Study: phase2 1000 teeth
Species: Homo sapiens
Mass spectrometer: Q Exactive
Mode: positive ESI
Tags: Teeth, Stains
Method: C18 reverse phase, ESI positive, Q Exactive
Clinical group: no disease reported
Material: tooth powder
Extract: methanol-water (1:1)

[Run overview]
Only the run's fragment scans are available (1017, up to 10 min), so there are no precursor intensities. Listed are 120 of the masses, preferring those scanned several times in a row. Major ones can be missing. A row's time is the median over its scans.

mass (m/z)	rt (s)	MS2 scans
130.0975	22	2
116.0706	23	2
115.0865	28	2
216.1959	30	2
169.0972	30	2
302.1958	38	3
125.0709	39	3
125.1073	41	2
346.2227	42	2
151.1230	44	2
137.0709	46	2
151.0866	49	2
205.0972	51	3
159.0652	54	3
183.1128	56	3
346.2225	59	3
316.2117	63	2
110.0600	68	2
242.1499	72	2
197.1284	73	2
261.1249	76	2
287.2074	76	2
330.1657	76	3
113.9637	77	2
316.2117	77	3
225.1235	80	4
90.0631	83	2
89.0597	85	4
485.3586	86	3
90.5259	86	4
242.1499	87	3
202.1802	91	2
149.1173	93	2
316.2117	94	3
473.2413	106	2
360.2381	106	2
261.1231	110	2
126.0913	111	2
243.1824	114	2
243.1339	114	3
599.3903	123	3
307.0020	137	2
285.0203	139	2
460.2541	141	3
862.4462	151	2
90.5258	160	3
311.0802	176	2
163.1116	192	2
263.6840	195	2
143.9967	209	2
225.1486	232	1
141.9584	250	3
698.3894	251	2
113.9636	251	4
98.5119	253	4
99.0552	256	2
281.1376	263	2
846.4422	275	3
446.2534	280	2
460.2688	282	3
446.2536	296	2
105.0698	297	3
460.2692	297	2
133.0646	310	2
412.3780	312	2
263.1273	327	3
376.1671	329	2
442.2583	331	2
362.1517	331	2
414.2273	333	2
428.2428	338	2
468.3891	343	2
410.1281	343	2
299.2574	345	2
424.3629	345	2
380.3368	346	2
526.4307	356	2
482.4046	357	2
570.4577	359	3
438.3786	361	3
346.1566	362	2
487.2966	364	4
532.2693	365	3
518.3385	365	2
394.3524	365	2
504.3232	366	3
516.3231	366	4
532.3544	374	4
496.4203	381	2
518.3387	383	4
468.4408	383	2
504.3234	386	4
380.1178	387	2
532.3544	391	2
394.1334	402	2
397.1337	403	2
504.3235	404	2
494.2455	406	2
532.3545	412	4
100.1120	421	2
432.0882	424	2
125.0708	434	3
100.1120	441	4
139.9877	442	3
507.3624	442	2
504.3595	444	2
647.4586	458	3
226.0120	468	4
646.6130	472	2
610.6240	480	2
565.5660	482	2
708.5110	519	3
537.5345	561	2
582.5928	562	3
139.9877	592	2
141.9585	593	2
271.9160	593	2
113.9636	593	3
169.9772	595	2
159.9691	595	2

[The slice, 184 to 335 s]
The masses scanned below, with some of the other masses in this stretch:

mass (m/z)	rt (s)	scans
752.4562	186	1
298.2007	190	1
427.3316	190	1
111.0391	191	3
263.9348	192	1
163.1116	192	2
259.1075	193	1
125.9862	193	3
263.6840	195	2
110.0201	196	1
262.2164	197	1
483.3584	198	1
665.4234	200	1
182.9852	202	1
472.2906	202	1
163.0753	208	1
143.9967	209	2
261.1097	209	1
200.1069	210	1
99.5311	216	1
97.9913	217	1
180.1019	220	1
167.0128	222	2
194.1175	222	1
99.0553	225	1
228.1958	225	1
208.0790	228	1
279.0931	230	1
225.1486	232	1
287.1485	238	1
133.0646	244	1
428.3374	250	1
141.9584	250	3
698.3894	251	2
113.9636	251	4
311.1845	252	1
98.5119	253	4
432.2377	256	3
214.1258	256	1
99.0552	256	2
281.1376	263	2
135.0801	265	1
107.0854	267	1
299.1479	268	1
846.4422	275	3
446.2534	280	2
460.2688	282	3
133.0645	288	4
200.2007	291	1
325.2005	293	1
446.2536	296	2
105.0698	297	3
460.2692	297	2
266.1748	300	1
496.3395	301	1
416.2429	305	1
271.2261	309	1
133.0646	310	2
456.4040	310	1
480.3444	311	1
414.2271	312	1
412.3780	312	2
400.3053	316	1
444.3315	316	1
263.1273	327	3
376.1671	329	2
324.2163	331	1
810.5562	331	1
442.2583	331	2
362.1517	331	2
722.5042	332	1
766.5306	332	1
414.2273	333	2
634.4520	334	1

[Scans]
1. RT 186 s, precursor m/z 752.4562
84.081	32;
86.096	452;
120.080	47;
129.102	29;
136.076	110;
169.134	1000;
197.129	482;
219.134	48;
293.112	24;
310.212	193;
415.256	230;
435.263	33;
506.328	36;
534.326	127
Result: Fragments with one fitting formula: 169.134 C9H17N2O+, 136.076 C8H10NO+, 86.096 C5H12N+. Often a marker: 86.096 (leucine or isoleucine immonium); isomers are possible.

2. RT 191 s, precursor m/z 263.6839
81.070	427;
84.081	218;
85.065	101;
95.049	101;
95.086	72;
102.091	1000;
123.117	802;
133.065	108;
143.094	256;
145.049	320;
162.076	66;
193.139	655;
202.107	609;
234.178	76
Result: Unknown.

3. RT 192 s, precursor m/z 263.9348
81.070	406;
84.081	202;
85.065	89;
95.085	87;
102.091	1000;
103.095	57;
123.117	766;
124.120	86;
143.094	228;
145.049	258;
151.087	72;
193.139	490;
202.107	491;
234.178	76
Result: Not annotated.

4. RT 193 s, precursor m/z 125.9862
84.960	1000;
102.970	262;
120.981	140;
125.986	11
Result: Reads as calcium adduct ion (CaC3H4NO2+).

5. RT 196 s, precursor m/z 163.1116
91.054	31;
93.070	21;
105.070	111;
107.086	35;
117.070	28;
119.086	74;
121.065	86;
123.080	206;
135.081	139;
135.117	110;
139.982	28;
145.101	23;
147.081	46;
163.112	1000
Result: Fragment formulas: 135.117 C10H15+, 135.081 C9H11O+, 123.080 C8H11O+, 105.070 C8H9+. The ion is C11H15O+. May be an in-source fragment.

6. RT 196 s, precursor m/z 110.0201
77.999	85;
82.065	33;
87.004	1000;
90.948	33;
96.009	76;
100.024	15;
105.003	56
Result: Likely inorganic or metal-containing ion.

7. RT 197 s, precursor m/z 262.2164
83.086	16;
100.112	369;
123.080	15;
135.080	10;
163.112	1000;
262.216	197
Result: Peaks explained: 163.112 C11H15O+, 100.112 C6H14N+. The ion is C17H28NO+.

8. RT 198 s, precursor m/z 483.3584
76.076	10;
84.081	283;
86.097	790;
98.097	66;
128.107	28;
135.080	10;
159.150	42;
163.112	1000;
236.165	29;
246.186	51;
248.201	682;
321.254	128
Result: Best ion formula, uncertain: C30H47N2O3+.

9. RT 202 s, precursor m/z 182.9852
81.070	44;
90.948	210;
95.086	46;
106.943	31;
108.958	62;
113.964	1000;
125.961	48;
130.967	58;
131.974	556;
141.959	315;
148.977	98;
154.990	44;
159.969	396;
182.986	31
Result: Likely inorganic or metal-containing ion.

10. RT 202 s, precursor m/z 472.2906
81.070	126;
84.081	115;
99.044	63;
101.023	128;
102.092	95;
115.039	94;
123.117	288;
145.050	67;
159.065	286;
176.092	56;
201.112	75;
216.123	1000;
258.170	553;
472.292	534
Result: Tentative formulas, best first: C24H42NO8+, score 0.77. Fragments with one fitting formula: 123.117 C9H15+, 102.092 C5H12NO+, 101.023 C4H5O3+, 84.081 C5H10N+, 81.070 C6H9+.

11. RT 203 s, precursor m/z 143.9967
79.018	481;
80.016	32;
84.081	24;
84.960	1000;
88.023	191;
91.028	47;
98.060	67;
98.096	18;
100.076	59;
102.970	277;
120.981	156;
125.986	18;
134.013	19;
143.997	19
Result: Reads as calcium adduct ion (CaC3H6NO3+).

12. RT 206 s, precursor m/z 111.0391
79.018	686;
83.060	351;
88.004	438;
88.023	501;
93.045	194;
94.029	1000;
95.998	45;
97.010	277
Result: Unassigned.

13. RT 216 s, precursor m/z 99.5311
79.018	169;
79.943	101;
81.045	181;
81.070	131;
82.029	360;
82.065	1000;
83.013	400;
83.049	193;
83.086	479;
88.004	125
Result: Unassigned.

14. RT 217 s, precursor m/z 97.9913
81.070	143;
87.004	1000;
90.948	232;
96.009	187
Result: Reads as magnesium adduct ion (MgC2H4NS+). This scan alone may not settle the call.

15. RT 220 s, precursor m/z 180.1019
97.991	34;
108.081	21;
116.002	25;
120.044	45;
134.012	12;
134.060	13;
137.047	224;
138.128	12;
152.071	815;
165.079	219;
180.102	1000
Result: Fragment formulas: 152.071 C8H10NO2+, 120.044 C7H6NO+. Tentatively ethyl 4-(methylamino)benzoate, CCOC(=O)c1ccc(NC)cc1 (C10H13NO2, [M+H]+). Class: Benzene and substituted derivatives.
Structure candidates for C10H13NO2 [M+H]+, most likely first:
ethyl 4-(methylamino)benzoate, CCOC(=O)c1ccc(NC)cc1 0.54
not listed 0.46

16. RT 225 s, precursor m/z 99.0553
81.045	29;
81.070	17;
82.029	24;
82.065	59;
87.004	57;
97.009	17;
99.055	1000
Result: Peaks explained: 82.029 C4H4NO+, 81.045 C4H5N2+. C4H7N2O+; most likely C4H6N2O as [M+H]+. No structure assigned.

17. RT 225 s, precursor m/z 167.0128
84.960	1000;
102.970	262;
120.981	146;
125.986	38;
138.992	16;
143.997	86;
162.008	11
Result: Likely inorganic or metal-containing ion.

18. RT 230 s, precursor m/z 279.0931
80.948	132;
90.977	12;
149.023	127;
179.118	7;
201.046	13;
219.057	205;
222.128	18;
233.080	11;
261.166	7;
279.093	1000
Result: Best ion formula, uncertain: C18H16OP+. This scan alone may not settle the call.

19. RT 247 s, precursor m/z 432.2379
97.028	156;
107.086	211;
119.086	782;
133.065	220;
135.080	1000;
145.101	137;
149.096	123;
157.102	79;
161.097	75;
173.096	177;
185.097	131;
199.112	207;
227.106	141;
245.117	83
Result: C24H34NO6+; most likely C24H30O6 as [M+NH4]+. No structure assigned.
Structure candidates for C24H30O6 [M+NH4]+, most likely first:
Cc1ccc(C2OC(C(O)CO)C3(O)C(O2)C(O)C3c2ccc(C)cc2C)c(C)c1 0.07
Cc1ccc(C2OC(C(O)CO)C3(O)C(O2)C(O)C3c2ccc(C)c(C)c2)cc1C 0.06
Cc1cc(C)cc(C2OC(C(O)CO)C3(O)C(O2)C(O)C3c2cc(C)cc(C)c2)c1 0.04
Dimethyldibenzylidene sorbitol, Cc1ccc(C2OC3COC(c4ccc(C)c(C)c4)OC3C(C(O)CO)O2)cc1C 0.04
Cc1ccc(C2OCC(C(O)C(O)C3COC(c4ccc(C)c(C)c4)O3)O2)cc1C 0.03
not listed 0.76

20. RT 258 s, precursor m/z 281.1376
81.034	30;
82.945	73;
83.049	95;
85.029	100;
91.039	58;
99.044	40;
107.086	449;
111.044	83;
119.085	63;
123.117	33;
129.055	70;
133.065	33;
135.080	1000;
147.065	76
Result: The ion is C15H21O5+.
Structure candidates for C15H22O6 [M+H-H2O]+, most likely first:
Cc1ccc(C2OC(CO)C(O)C(C(O)CO)O2)cc1C 0.09
Cc1ccc(C2OCC(O)C(C(O)C(O)CO)O2)c(C)c1 0.05
not listed 0.86

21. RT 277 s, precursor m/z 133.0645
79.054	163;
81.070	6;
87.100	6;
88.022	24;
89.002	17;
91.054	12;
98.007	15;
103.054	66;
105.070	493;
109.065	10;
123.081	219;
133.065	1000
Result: Fragments: 105.070 C8H9+, 79.054 C6H7+. The ion is C9H9O+. Class: Benzene and substituted derivatives.

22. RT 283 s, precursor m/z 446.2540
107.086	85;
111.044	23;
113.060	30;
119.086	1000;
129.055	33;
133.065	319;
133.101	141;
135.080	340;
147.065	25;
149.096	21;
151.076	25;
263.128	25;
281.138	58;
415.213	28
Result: C25H36NO6+; most likely C25H32O6 as [M+NH4]+. No structure assigned.
Structure candidates for C25H32O6 [M+NH4]+, most likely first:
Cc1ccc(C2OC3COC(c4ccc(C(C)C)cc4)OC3C(C(O)CO)O2)cc1C 0.19
Cc1ccc(C2OCC3OC(c4ccc(C(C)C)cc4)OC(C(O)CO)C3O2)cc1C 0.10
Cc1ccc(C2OC(C(O)CO)C3OC(c4ccc(C)c(C)c4)OC(C)C3O2)cc1C 0.05
not listed 0.66

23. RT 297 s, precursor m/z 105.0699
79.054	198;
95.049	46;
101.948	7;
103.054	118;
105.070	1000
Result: The ion is C8H9+.

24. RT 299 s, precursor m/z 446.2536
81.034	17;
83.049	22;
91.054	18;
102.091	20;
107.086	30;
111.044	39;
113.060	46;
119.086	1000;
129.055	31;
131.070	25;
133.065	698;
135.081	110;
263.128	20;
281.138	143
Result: Level 3: related to the [M+NH4]+ ion of Eplerenone, COC(=O)C1C=C2CC(=O)CCC2(C)C23OC2CC2(C)C(CCC24CCC(=O)O4)C13, with +CH2 (+14.0157 Da). That gives C25H32O6 ([M+NH4]+). Treat the relationship as a lead only.

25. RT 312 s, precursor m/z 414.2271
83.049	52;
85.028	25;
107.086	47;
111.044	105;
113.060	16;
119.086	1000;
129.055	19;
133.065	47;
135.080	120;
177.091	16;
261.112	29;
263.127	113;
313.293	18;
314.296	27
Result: C24H32NO5+; most likely C24H28O5 as [M+NH4]+. No structure assigned.

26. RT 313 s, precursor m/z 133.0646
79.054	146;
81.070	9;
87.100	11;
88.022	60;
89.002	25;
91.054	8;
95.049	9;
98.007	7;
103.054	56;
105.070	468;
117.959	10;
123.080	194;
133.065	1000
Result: Assigned ions: 105.070 C8H9+, 103.054 C8H7+, 79.054 C6H7+. The ion is C9H9O+. Class: Benzene and substituted derivatives.

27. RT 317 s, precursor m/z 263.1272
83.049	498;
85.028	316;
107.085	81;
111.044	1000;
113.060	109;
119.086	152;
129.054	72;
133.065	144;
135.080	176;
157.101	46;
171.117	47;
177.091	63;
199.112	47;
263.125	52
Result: Fragments: 111.044 C6H7O2+, 83.049 C5H7O+. The ion is C15H19O4+.

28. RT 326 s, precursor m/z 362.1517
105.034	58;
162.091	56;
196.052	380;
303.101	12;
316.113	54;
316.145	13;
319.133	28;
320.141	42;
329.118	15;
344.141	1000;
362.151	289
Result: Fragment formulas: 344.141 C20H23ClNO2+, 320.141 C18H23ClNO2+, 196.052 C10H11ClNO+, 162.091 C10H12NO+, 105.034 C7H5O+. C20H25ClNO3+; most likely C20H24ClNO3 as [M+H]+. No structure assigned.

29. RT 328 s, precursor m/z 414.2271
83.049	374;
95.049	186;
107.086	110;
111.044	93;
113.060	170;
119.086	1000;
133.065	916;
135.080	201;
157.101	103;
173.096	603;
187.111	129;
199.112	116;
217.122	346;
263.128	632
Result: The ion is C24H32NO5+.

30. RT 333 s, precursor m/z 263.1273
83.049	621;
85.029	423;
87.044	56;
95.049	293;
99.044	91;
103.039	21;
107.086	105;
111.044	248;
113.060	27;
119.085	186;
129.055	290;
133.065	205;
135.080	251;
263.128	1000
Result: Assigned ions: 95.049 C6H7O+, 85.029 C4H5O2+, 83.049 C5H7O+. The ion is C15H19O4+.

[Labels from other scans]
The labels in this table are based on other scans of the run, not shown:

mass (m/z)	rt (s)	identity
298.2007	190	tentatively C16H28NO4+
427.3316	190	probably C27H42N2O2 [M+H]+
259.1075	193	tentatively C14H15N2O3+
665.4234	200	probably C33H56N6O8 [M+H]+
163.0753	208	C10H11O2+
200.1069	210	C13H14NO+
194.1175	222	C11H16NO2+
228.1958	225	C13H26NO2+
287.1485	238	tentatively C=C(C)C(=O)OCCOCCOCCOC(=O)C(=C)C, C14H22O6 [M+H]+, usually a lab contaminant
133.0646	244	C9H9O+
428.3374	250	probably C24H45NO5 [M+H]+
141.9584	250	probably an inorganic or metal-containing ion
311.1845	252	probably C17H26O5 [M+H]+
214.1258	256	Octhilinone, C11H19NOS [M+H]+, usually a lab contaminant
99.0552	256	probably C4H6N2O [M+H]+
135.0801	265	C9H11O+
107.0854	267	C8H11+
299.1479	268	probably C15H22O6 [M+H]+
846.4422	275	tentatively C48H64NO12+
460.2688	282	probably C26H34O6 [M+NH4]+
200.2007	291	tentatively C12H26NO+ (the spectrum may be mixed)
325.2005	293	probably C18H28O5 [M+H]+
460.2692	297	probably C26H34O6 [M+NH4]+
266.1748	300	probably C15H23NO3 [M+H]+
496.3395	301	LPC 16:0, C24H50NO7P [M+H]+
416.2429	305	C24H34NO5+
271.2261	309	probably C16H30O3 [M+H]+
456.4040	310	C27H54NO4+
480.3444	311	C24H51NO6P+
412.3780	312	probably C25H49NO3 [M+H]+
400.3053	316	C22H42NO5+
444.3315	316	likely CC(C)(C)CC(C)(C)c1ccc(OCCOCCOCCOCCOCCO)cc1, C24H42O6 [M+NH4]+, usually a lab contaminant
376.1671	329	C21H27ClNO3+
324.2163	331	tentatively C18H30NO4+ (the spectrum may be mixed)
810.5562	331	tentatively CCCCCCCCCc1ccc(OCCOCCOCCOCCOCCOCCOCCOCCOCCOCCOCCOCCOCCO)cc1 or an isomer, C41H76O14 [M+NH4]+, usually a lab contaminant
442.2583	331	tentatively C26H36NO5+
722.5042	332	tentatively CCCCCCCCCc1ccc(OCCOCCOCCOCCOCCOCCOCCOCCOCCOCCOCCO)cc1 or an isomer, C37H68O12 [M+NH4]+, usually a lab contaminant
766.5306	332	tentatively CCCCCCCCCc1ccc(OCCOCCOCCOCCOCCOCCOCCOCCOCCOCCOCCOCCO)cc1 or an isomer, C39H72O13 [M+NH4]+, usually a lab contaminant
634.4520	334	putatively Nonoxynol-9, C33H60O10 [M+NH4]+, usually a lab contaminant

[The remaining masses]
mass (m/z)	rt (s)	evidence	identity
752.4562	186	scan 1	unknown
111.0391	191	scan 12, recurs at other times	unknown (perhaps background, or a peak's tail)
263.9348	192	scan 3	unknown
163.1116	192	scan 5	C11H15O+
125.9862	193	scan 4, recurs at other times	probably a calcium adduct ion (perhaps background, or a peak's tail)
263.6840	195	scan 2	unknown
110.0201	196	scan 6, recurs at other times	probably an inorganic or metal-containing ion (perhaps background, or a peak's tail)
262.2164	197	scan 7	C17H28NO+
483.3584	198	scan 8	tentatively C30H47N2O3+
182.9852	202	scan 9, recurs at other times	probably an inorganic or metal-containing ion (perhaps background, or a peak's tail)
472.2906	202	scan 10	unknown
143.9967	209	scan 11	probably a calcium adduct ion
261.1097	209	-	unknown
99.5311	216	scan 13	unknown
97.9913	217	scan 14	probably a magnesium adduct ion
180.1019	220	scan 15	tentatively ethyl 4-(methylamino)benzoate, C10H13NO2 [M+H]+
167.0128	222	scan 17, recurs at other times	probably an inorganic or metal-containing ion (perhaps background, or a peak's tail)
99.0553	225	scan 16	probably C4H6N2O [M+H]+
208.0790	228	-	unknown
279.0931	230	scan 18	tentatively C18H16OP+
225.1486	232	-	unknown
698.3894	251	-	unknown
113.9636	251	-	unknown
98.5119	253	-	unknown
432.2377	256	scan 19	probably C24H30O6 [M+NH4]+
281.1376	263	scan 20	C15H21O5+
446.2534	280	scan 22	probably C25H32O6 [M+NH4]+
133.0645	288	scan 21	C9H9O+
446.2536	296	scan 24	probably C25H32O6 [M+NH4]+
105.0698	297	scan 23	C8H9+
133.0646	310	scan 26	C9H9O+
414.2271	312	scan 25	probably C24H28O5 [M+NH4]+
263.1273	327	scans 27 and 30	C15H19O4+
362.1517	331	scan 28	probably C20H24ClNO3 [M+H]+
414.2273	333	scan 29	C24H32NO5+